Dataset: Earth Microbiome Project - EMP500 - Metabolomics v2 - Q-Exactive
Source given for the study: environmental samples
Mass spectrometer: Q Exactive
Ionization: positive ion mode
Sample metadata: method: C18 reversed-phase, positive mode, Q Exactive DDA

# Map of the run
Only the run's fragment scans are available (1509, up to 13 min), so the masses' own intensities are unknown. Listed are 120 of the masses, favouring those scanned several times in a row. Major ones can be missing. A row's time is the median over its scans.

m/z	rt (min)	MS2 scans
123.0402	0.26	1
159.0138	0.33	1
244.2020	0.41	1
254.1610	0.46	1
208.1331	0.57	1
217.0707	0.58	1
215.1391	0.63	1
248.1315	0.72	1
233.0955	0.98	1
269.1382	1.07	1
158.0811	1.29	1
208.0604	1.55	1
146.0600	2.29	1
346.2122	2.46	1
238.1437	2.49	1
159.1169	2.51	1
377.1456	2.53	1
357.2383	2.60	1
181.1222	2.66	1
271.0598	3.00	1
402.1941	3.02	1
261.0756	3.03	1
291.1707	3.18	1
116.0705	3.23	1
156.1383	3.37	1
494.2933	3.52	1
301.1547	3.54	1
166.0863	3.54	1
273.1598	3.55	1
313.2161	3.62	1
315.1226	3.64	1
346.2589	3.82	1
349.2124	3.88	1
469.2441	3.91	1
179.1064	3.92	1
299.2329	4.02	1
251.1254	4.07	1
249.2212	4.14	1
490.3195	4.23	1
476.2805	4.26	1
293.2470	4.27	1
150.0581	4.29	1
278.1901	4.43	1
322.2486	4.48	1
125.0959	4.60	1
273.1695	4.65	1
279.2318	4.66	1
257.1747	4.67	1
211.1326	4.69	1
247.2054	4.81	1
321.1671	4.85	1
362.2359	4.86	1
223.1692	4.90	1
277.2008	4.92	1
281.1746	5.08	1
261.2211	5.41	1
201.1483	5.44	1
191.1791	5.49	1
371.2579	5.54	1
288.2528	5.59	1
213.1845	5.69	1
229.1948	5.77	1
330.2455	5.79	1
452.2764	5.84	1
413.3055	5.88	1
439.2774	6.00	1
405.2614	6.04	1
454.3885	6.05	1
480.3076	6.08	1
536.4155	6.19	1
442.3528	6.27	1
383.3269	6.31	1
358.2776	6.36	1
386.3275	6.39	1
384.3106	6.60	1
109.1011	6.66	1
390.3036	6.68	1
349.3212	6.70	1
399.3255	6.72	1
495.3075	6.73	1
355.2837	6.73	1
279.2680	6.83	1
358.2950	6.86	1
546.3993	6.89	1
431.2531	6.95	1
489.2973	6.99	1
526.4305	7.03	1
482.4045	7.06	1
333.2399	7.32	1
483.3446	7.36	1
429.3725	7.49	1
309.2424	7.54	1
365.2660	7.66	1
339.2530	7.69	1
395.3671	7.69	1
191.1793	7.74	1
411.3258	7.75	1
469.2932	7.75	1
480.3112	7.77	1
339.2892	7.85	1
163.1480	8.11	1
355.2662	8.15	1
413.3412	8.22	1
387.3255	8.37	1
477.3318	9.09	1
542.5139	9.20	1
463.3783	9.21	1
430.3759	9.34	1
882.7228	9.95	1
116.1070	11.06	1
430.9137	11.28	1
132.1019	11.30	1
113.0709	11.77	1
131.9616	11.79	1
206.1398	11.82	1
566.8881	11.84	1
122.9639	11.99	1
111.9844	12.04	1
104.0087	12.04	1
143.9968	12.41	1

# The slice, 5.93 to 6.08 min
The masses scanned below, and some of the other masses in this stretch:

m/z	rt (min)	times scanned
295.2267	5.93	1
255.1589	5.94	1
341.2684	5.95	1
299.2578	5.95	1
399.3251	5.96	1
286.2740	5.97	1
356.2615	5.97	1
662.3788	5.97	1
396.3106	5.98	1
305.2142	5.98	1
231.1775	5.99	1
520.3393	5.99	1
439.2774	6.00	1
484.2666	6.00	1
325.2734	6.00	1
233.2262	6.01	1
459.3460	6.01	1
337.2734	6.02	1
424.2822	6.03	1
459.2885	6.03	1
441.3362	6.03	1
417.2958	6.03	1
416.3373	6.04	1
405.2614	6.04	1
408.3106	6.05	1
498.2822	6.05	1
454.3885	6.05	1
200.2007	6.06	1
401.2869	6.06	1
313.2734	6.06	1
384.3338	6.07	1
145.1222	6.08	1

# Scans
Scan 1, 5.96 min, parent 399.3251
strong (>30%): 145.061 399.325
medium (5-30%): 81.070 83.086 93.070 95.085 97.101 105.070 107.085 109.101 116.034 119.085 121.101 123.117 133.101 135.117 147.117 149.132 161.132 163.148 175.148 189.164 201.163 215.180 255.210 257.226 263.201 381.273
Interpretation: Composition C27H43O2+; not identified further. (p = 1.00). Class: Steroids and steroid derivatives.
Structure candidates, most likely first:
3beta,7beta-Dihydroxy-5beta-cholestan-26-oic acid, CC(CCCC(C)C1CCC2C3C(O)CC4CC(O)CCC4(C)C3CCC12C)C(=O)O as [M+H-2H2O]+ 0.11
3-hydroxy-5-cholestenoic acid, CC(CCCC(C)C1CCC2C3CC=C4CC(O)CCC4(C)C3CCC12C)C(=O)O as [M+H-H2O]+ 0.10
none of these 0.79
Peaks:
399.325 precursor
257.226 C19H29+ (C8H14O2 lost)
255.210 C19H27+ (C8H16O2 lost)
215.180 C16H23+ (C11H20O2 lost)
201.163 C15H21+ (C12H22O2 lost)
189.164 C14H21+
175.148 C13H19+
163.148 C12H19+
161.132 C12H17+
149.132 C11H17+
147.117 C11H15+
135.117 C10H15+
133.101 C10H13+
123.117 C9H15+
119.085 C9H11+
109.101 C8H13+
107.085 C8H11+
105.070 C8H9+
97.101 C7H13+
95.085 C7H11+
93.070 C7H9+
83.086 C6H11+
81.070 C6H9+

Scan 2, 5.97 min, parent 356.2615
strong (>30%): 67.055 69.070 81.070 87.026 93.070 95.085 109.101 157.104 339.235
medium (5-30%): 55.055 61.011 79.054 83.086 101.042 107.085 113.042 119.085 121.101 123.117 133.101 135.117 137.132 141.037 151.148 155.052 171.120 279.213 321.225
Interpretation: Formula only (level 4): ion C20H38NO2S+; adduct uncertain.
Peaks:
339.235 C20H35O2S+ (NH3 lost)
321.225 C20H33OS+ (H2O + NH3 lost)
279.213 C18H31S+ (C2H7NO2 lost)
171.120 C10H19S+ (C10H19NO2 lost)
157.104 C9H17S+ (C11H21NO2 lost)
155.052 C8H11OS+
151.148 C11H19+
141.037 C7H9OS+
137.132 C10H17+
135.117 C10H15+
133.101 C10H13+
123.117 C9H15+
119.085 C9H11+
113.042 C6H9S+
109.101 C8H13+
107.085 C8H11+
101.042 C5H9S+
95.085 C7H11+
93.070 C7H9+
87.026 C4H7S+
83.086 C6H11+
81.070 C6H9+
79.054 C6H7+
69.070 C5H9+
67.055 C5H7+
61.011 C2H5S+
55.055 C4H7+

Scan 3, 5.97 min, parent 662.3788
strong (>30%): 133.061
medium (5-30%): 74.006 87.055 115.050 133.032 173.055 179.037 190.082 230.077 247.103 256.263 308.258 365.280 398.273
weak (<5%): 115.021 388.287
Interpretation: Small ions: 173.055 C6H9N2O4+, 115.050 C4H7N2O2+, 87.055 C3H7N2O+. Formula: undetermined. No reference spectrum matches.

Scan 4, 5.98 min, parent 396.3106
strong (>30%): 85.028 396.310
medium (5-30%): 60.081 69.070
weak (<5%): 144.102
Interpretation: Composition C23H42NO4+; not identified further. (p = 1.00). Class: Fatty Acyls.
Peaks:
396.310 precursor
144.102 C7H14NO2+
85.028 C4H5O2+
69.070 C5H9+
60.081 C3H10N+

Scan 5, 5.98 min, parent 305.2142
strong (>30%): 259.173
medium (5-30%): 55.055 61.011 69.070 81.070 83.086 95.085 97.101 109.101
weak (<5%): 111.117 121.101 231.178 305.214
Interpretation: C16H33O3S+; most likely C16H32O3S as [M+H]+. No structure assigned. (p = 0.78).
Peaks:
305.214 precursor
259.173 C14H27O2S+ (C2H6O lost)
231.178 C13H27OS+ (C3H6O2 lost)
111.117 C8H15+ (C8H18O3S lost)
109.101 C8H13+
97.101 C7H13+
95.085 C7H11+
83.086 C6H11+
81.070 C6H9+
69.070 C5H9+
61.011 C2H5S+
55.055 C4H7+

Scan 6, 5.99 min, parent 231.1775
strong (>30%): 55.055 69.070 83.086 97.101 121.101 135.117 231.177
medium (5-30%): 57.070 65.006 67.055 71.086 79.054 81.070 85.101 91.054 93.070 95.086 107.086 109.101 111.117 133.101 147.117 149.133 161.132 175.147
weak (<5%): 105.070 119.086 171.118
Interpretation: Ion formula probably C13H27OS+. The call may need more than this one scan. (p = 0.84).
Peaks:
231.177 precursor
149.133 C11H17+
135.117 C10H15+
111.117 C8H15+ (C5H12OS lost)
109.101 C8H13+
107.086 C8H11+
97.101 C7H13+ (C6H14OS lost)
95.086 C7H11+
93.070 C7H9+
85.101 C6H13+ (C7H14OS lost)
83.086 C6H11+ (C7H16OS lost)
81.070 C6H9+
79.054 C6H7+
71.086 C5H11+ (C8H16OS lost)
69.070 C5H9+ (C8H18OS lost)
67.055 C5H7+
65.006 CH5OS+ (C12H22 lost)
57.070 C4H9+ (C9H18OS lost)
55.055 C4H7+ (C9H20OS lost)

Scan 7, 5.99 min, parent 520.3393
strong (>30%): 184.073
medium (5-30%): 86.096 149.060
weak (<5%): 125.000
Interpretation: Level 3: LPC 18:2 | C26H50NO7P | [M+H]+.
Peaks:
184.073 C5H15NO4P+
149.060 C9H9O2+
125.000 C2H6O4P+
86.096 C5H12N+

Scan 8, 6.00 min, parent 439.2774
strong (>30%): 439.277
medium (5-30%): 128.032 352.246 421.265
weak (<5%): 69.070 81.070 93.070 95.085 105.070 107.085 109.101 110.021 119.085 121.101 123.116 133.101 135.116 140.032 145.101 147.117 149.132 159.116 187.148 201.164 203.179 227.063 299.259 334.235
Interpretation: C21H40N2NaO6+; most likely C21H40N2O6 as [M+Na]+. No structure assigned. (p = 0.97). Class: Carboxylic acids and derivatives.
Structure candidates for C21H40N2O6 [M+Na]+, most likely first:
CCCCCCCCCCCCCC(O)CC(=O)NCC(=O)NC(CO)C(=O)O (in silico) 0.09
CC(C)CCCCCCCCCCC(O)CC(=O)NCC(=O)NC(CO)C(=O)O (in silico) 0.07
none of these 0.84
Peaks:
439.277 precursor
352.246 C18H35NNaO4+ (C3H5NO2 lost)
334.235 C18H33NNaO3+ (C3H7NO3 lost)
299.259 C18H35O3+ (C3H5N2NaO3 lost)
227.063 C7H12N2NaO5+
203.179 C15H23+
201.164 C15H21+
187.148 C14H19+
159.116 C12H15+
149.132 C11H17+
147.117 C11H15+
145.101 C11H13+
140.032 C4H7NNaO3+
135.116 C10H15+
133.101 C10H13+
128.032 C3H7NNaO3+
123.116 C9H15+
119.085 C9H11+
110.021 C3H5NNaO2+
109.101 C8H13+
107.085 C8H11+
105.070 C8H9+
95.085 C7H11+
93.070 C7H9+
81.070 C6H9+
69.070 C5H9+

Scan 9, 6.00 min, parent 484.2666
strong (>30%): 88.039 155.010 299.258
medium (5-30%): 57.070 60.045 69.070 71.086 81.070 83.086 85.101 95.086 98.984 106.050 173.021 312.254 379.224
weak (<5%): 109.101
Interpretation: A weak lead: LPS 15:0, C21H42NO9P, [M+H]+. (p = 0.60).
Peaks:
379.224 C18H36O6P+ (C3H7NO3 lost)
299.258 C18H35O3+ (C3H8NO6P lost)
173.021 C3H10O6P+
155.010 C3H8O5P+
109.101 C8H13+
106.050 C3H8NO3+
98.984 H4O4P+
95.086 C7H11+
88.039 C3H6NO2+
85.101 C6H13+
83.086 C6H11+
81.070 C6H9+
71.086 C5H11+
69.070 C5H9+
60.045 C2H6NO+
57.070 C4H9+

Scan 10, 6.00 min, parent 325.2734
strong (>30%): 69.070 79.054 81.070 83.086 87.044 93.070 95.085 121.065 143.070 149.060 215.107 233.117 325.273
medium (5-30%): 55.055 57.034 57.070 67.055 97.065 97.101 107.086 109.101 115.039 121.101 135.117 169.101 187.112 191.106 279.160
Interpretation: Composition C20H37O3+; not identified further. (p = 0.90).
Peaks:
325.273 precursor
143.070 C7H11O3+ (C13H26 lost)
135.117 C10H15+ (C10H22O3 lost)
121.065 C8H9O+
115.039 C5H7O3+
109.101 C8H13+
107.086 C8H11+
97.101 C7H13+
97.065 C6H9O+
95.085 C7H11+
93.070 C7H9+
87.044 C4H7O2+
83.086 C6H11+
81.070 C6H9+
79.054 C6H7+
69.070 C5H9+
67.055 C5H7+
57.070 C4H9+
57.034 C3H5O+
55.055 C4H7+

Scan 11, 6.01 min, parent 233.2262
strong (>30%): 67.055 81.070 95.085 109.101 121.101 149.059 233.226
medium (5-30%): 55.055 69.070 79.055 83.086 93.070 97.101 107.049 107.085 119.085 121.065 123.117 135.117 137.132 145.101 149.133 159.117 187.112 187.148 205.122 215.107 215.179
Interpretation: Composition C17H29+; not identified further. (p = 1.00).
Structure candidates for C17H30O [M+H-H2O]+, most likely first:
heptadeca-7,9,12-trien-6-ol, CCCCC=CCC=CC=CC(O)CCCCC 0.11
C=CCCCCCC(O)C=CC=CCCCCC (in silico) 0.04
none of these 0.85
Peaks:
233.226 precursor
149.133 C11H17+ (C6H12 lost)
137.132 C10H17+ (C7H12 lost)
135.117 C10H15+ (C7H14 lost)
123.117 C9H15+ (C8H14 lost)
119.085 C9H11+ (C8H18 lost)
109.101 C8H13+ (C9H16 lost)
107.085 C8H11+ (C9H18 lost)
97.101 C7H13+ (C10H16 lost)
95.085 C7H11+ (C10H18 lost)
93.070 C7H9+ (C10H20 lost)
83.086 C6H11+ (C11H18 lost)
81.070 C6H9+ (C11H20 lost)
79.055 C6H7+ (C11H22 lost)
69.070 C5H9+ (C12H20 lost)
67.055 C5H7+ (C12H22 lost)
55.055 C4H7+ (C13H22 lost)

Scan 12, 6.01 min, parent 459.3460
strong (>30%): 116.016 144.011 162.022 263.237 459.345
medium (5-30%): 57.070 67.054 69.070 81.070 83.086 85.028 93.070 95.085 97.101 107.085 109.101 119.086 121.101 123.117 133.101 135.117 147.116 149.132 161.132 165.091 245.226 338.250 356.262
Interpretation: Composition C29H47O4+; not identified further. A better scan would help confirm this. (p = 0.96).
Peaks:
459.345 precursor
263.237 C18H31O+ (C11H16O3 lost)
245.226 C18H29+
165.091 C10H13O2+
161.132 C12H17+
149.132 C11H17+
147.116 C11H15+
135.117 C10H15+
133.101 C10H13+
123.117 C9H15+
119.086 C9H11+
109.101 C8H13+
107.085 C8H11+
97.101 C7H13+
95.085 C7H11+
93.070 C7H9+
85.028 C4H5O2+
83.086 C6H11+
81.070 C6H9+
69.070 C5H9+
67.054 C5H7+
57.070 C4H9+

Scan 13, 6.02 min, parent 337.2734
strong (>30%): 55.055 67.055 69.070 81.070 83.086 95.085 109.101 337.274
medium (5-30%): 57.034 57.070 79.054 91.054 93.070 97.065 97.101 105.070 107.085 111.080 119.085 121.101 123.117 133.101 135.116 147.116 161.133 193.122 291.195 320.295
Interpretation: Probably MG 18:2, C21H38O4, as [M+H-H2O]+. (p = 0.70).
Peaks:
337.274 precursor
193.122 C12H17O2+ (C9H20O lost)
161.133 C12H17+ (C9H20O3 lost)
147.116 C11H15+ (C10H22O3 lost)
135.116 C10H15+
133.101 C10H13+
123.117 C9H15+
119.085 C9H11+
111.080 C7H11O+
109.101 C8H13+
107.085 C8H11+
105.070 C8H9+
97.101 C7H13+
97.065 C6H9O+
95.085 C7H11+
93.070 C7H9+
91.054 C7H7+
83.086 C6H11+
81.070 C6H9+
79.054 C6H7+
69.070 C5H9+
67.055 C5H7+
57.070 C4H9+
57.034 C3H5O+
55.055 C4H7+

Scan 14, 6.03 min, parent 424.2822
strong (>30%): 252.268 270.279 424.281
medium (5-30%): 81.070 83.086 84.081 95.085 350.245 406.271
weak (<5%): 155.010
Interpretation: Level 3: related to LPE O-16:1, with -CH2 (-14.0157 Da). (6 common, 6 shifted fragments) So [M+H]+ of C20H42NO6P. Probably one CH2 fewer (demethylated form or lower homolog); the site is not known. The scaffold is a hypothesis.
Peaks:
424.281 precursor
406.271 C20H41NO5P+ (H2O lost)
350.245 C17H37NO4P+ (C3H6O2 lost)
270.279 C17H36NO+ (C3H7O5P lost)
252.268 C17H34N+ (C3H9O6P lost)
155.010 C3H8O5P+
95.085 C7H11+
84.081 C5H10N+
83.086 C6H11+
81.070 C6H9+

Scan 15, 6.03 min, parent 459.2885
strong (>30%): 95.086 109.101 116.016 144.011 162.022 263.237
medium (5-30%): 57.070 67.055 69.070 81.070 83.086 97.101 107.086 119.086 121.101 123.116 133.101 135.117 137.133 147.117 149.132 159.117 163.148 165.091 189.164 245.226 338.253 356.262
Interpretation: Ion formula probably C23H43N2O5S+. (p = 0.54).
Structure candidates for C23H42N2O5S [M+H]+, most likely first:
CCCCCCCCCCCCC=CC(CCC(=O)O)SCC(N)C(=O)NCC(=O)O 0.06
CCCCCCCCCCCCCC=CC(CC(=O)O)SCC(N)C(=O)NCC(=O)O (in silico) 0.03
none of these 0.91
Peaks:
356.262 C20H38NO2S+ (C3H5NO3 lost)
263.237 C18H31O+ (C5H12N2O4S lost)
245.226 C18H29+
189.164 C14H21+
165.091 C10H13O2+
163.148 C12H19+
162.022 C5H8NO3S+
159.117 C12H15+
149.132 C11H17+
147.117 C11H15+
144.011 C5H6NO2S+
137.133 C10H17+
135.117 C10H15+
133.101 C10H13+
123.116 C9H15+
119.086 C9H11+
116.016 C4H6NOS+
109.101 C8H13+
107.086 C8H11+
97.101 C7H13+
95.086 C7H11+
83.086 C6H11+
81.070 C6H9+
69.070 C5H9+
67.055 C5H7+
57.070 C4H9+

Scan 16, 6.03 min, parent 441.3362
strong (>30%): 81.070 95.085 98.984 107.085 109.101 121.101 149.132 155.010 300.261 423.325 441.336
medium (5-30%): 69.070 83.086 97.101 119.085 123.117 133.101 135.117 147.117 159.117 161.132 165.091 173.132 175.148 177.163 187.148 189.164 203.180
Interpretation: Ion formula probably C29H45O3+. (p = 0.69).
Peaks:
441.336 precursor
423.325 C29H43O2+ (H2O lost)
203.180 C15H23+
189.164 C14H21+
187.148 C14H19+
177.163 C13H21+
175.148 C13H19+
173.132 C13H17+
165.091 C10H13O2+
161.132 C12H17+
159.117 C12H15+
149.132 C11H17+
147.117 C11H15+
135.117 C10H15+
133.101 C10H13+
123.117 C9H15+
119.085 C9H11+
109.101 C8H13+
107.085 C8H11+
97.101 C7H13+
95.085 C7H11+
83.086 C6H11+
81.070 C6H9+
69.070 C5H9+

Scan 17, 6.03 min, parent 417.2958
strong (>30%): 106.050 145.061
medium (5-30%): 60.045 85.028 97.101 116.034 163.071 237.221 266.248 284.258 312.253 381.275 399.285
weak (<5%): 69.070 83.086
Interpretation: Comes out with scan 8, and together they fit one molecule, C21H40N2O6, as [M+Na]+ there and [M+H]+ here. So this ion is probably C21H41N2O6+.
Structure candidates for C21H40N2O6 [M+H]+, most likely first:
CCCCCCCCCCCCCC(O)CC(=O)NCC(=O)NC(CO)C(=O)O (in silico) 0.15
CC(C)CCCCCCCCCCC(O)CC(=O)NCC(=O)NC(CO)C(=O)O (in silico) 0.06
none of these 0.79
Peaks:
399.285 C21H39N2O5+ (H2O lost)
381.275 C21H37N2O4+ (2 H2O lost)
312.253 C18H34NO3+ (C3H7NO3 lost)
284.258 C17H34NO2+ (C4H7NO4 lost)
266.248 C17H32NO+ (C4H9NO5 lost)
237.221 C16H29O+ (C5H12N2O5 lost)
163.071 C5H11N2O4+
145.061 C5H9N2O3+
116.034 C4H6NO3+
106.050 C3H8NO3+
97.101 C7H13+
85.028 C4H5O2+
83.086 C6H11+
69.070 C5H9+
60.045 C2H6NO+

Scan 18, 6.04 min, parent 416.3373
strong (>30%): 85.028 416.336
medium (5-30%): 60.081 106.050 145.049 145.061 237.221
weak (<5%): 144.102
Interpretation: Fragments are those of a acylcarnitine. Mass fits CAR 16:0;O, C23H45NO5, as [M+H]+.
Peaks:
416.336 precursor
237.221 C16H29O+ (C7H17NO4 lost)
145.049 C6H9O4+
144.102 C7H14NO2+
106.050 C3H8NO3+
85.028 C4H5O2+
60.081 C3H10N+

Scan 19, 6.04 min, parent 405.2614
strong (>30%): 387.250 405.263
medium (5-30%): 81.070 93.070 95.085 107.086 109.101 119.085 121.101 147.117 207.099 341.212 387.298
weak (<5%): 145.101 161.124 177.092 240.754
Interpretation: C22H38NaO5+; most likely C22H38O5 as [M+Na]+. No structure assigned. (p = 0.98). Class: Fatty Acyls.
Peaks:
405.263 precursor
387.250 C22H36NaO4+ (H2O lost)
207.099 C10H16NaO3+ (C12H22O2 lost)
177.092 C11H13O2+
147.117 C11H15+
145.101 C11H13+
119.085 C9H11+
109.101 C8H13+
107.086 C8H11+
95.085 C7H11+
93.070 C7H9+
81.070 C6H9+

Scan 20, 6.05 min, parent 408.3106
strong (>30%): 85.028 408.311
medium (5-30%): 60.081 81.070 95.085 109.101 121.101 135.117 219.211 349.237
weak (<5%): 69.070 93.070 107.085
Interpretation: Lipid: CAR 17:3 (C24H41NO4, [M+H]+).
Peaks:
408.311 precursor
349.237 C21H33O4+ (C3H9N lost)
219.211 C16H27+ (C8H15NO4 lost)
135.117 C10H15+
109.101 C8H13+
107.085 C8H11+
95.085 C7H11+
93.070 C7H9+
85.028 C4H5O2+
81.070 C6H9+
69.070 C5H9+
60.081 C3H10N+

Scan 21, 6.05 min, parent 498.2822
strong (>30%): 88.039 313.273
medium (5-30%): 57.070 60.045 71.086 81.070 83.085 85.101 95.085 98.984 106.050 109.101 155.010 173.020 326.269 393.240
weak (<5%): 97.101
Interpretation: A weak lead: LPS 16:0, C22H44NO9P, [M+H]+. (p = 0.61).
Peaks:
393.240 C19H38O6P+ (C3H7NO3 lost)
326.269 C19H36NO3+ (C3H9O6P lost)
313.273 C19H37O3+ (C3H8NO6P lost)
173.020 C3H10O6P+
155.010 C3H8O5P+
109.101 C8H13+
106.050 C3H8NO3+
98.984 H4O4P+
97.101 C7H13+
95.085 C7H11+
88.039 C3H6NO2+
85.101 C6H13+
83.085 C6H11+
81.070 C6H9+
71.086 C5H11+
60.045 C2H6NO+
57.070 C4H9+

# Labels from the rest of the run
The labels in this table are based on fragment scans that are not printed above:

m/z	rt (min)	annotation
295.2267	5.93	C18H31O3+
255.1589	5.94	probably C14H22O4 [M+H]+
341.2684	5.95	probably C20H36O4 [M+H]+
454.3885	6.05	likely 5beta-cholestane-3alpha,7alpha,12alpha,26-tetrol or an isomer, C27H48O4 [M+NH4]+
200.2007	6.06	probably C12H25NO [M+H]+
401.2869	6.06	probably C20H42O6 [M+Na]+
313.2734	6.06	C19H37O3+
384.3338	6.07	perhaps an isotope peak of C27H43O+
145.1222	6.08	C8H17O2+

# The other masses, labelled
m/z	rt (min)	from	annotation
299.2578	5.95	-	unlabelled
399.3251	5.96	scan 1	C27H43O2+
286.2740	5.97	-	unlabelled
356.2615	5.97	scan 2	C20H38NO2S+
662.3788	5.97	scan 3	unlabelled
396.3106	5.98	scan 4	C23H42NO4+
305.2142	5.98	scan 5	probably C16H32O3S [M+H]+
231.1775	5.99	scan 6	tentatively C13H27OS+
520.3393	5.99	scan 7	LPC 18:2, C26H50NO7P [M+H]+
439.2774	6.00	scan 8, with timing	probably [M+Na]+ of the molecule that gives 417.2958 (C21H40N2O6)
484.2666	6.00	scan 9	tentatively LPS 15:0, C21H42NO9P [M+H]+
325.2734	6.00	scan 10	C20H37O3+
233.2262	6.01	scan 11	C17H29+
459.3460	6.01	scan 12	probably C29H47O4+
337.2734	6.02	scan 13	likely MG 18:2, C21H38O4 [M+H-H2O]+
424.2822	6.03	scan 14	probably C20H42NO6P [M+H]+
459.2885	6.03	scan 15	tentatively C23H43N2O5S+
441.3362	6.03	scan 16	tentatively C29H45O3+
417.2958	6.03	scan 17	probably C21H40N2O6 [M+H]+
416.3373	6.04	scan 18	CAR 16:0;O, C23H45NO5 [M+H]+
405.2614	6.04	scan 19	probably C22H38O5 [M+Na]+
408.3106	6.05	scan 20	CAR 17:3, C24H41NO4 [M+H]+
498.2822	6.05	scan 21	tentatively LPS 16:0, C22H44NO9P [M+H]+

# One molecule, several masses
- At 6.03 min, 2 masses probably come from one molecule, C21H40N2O6: 417.2958 [M+H]+ and 439.2774 [M+Na]+.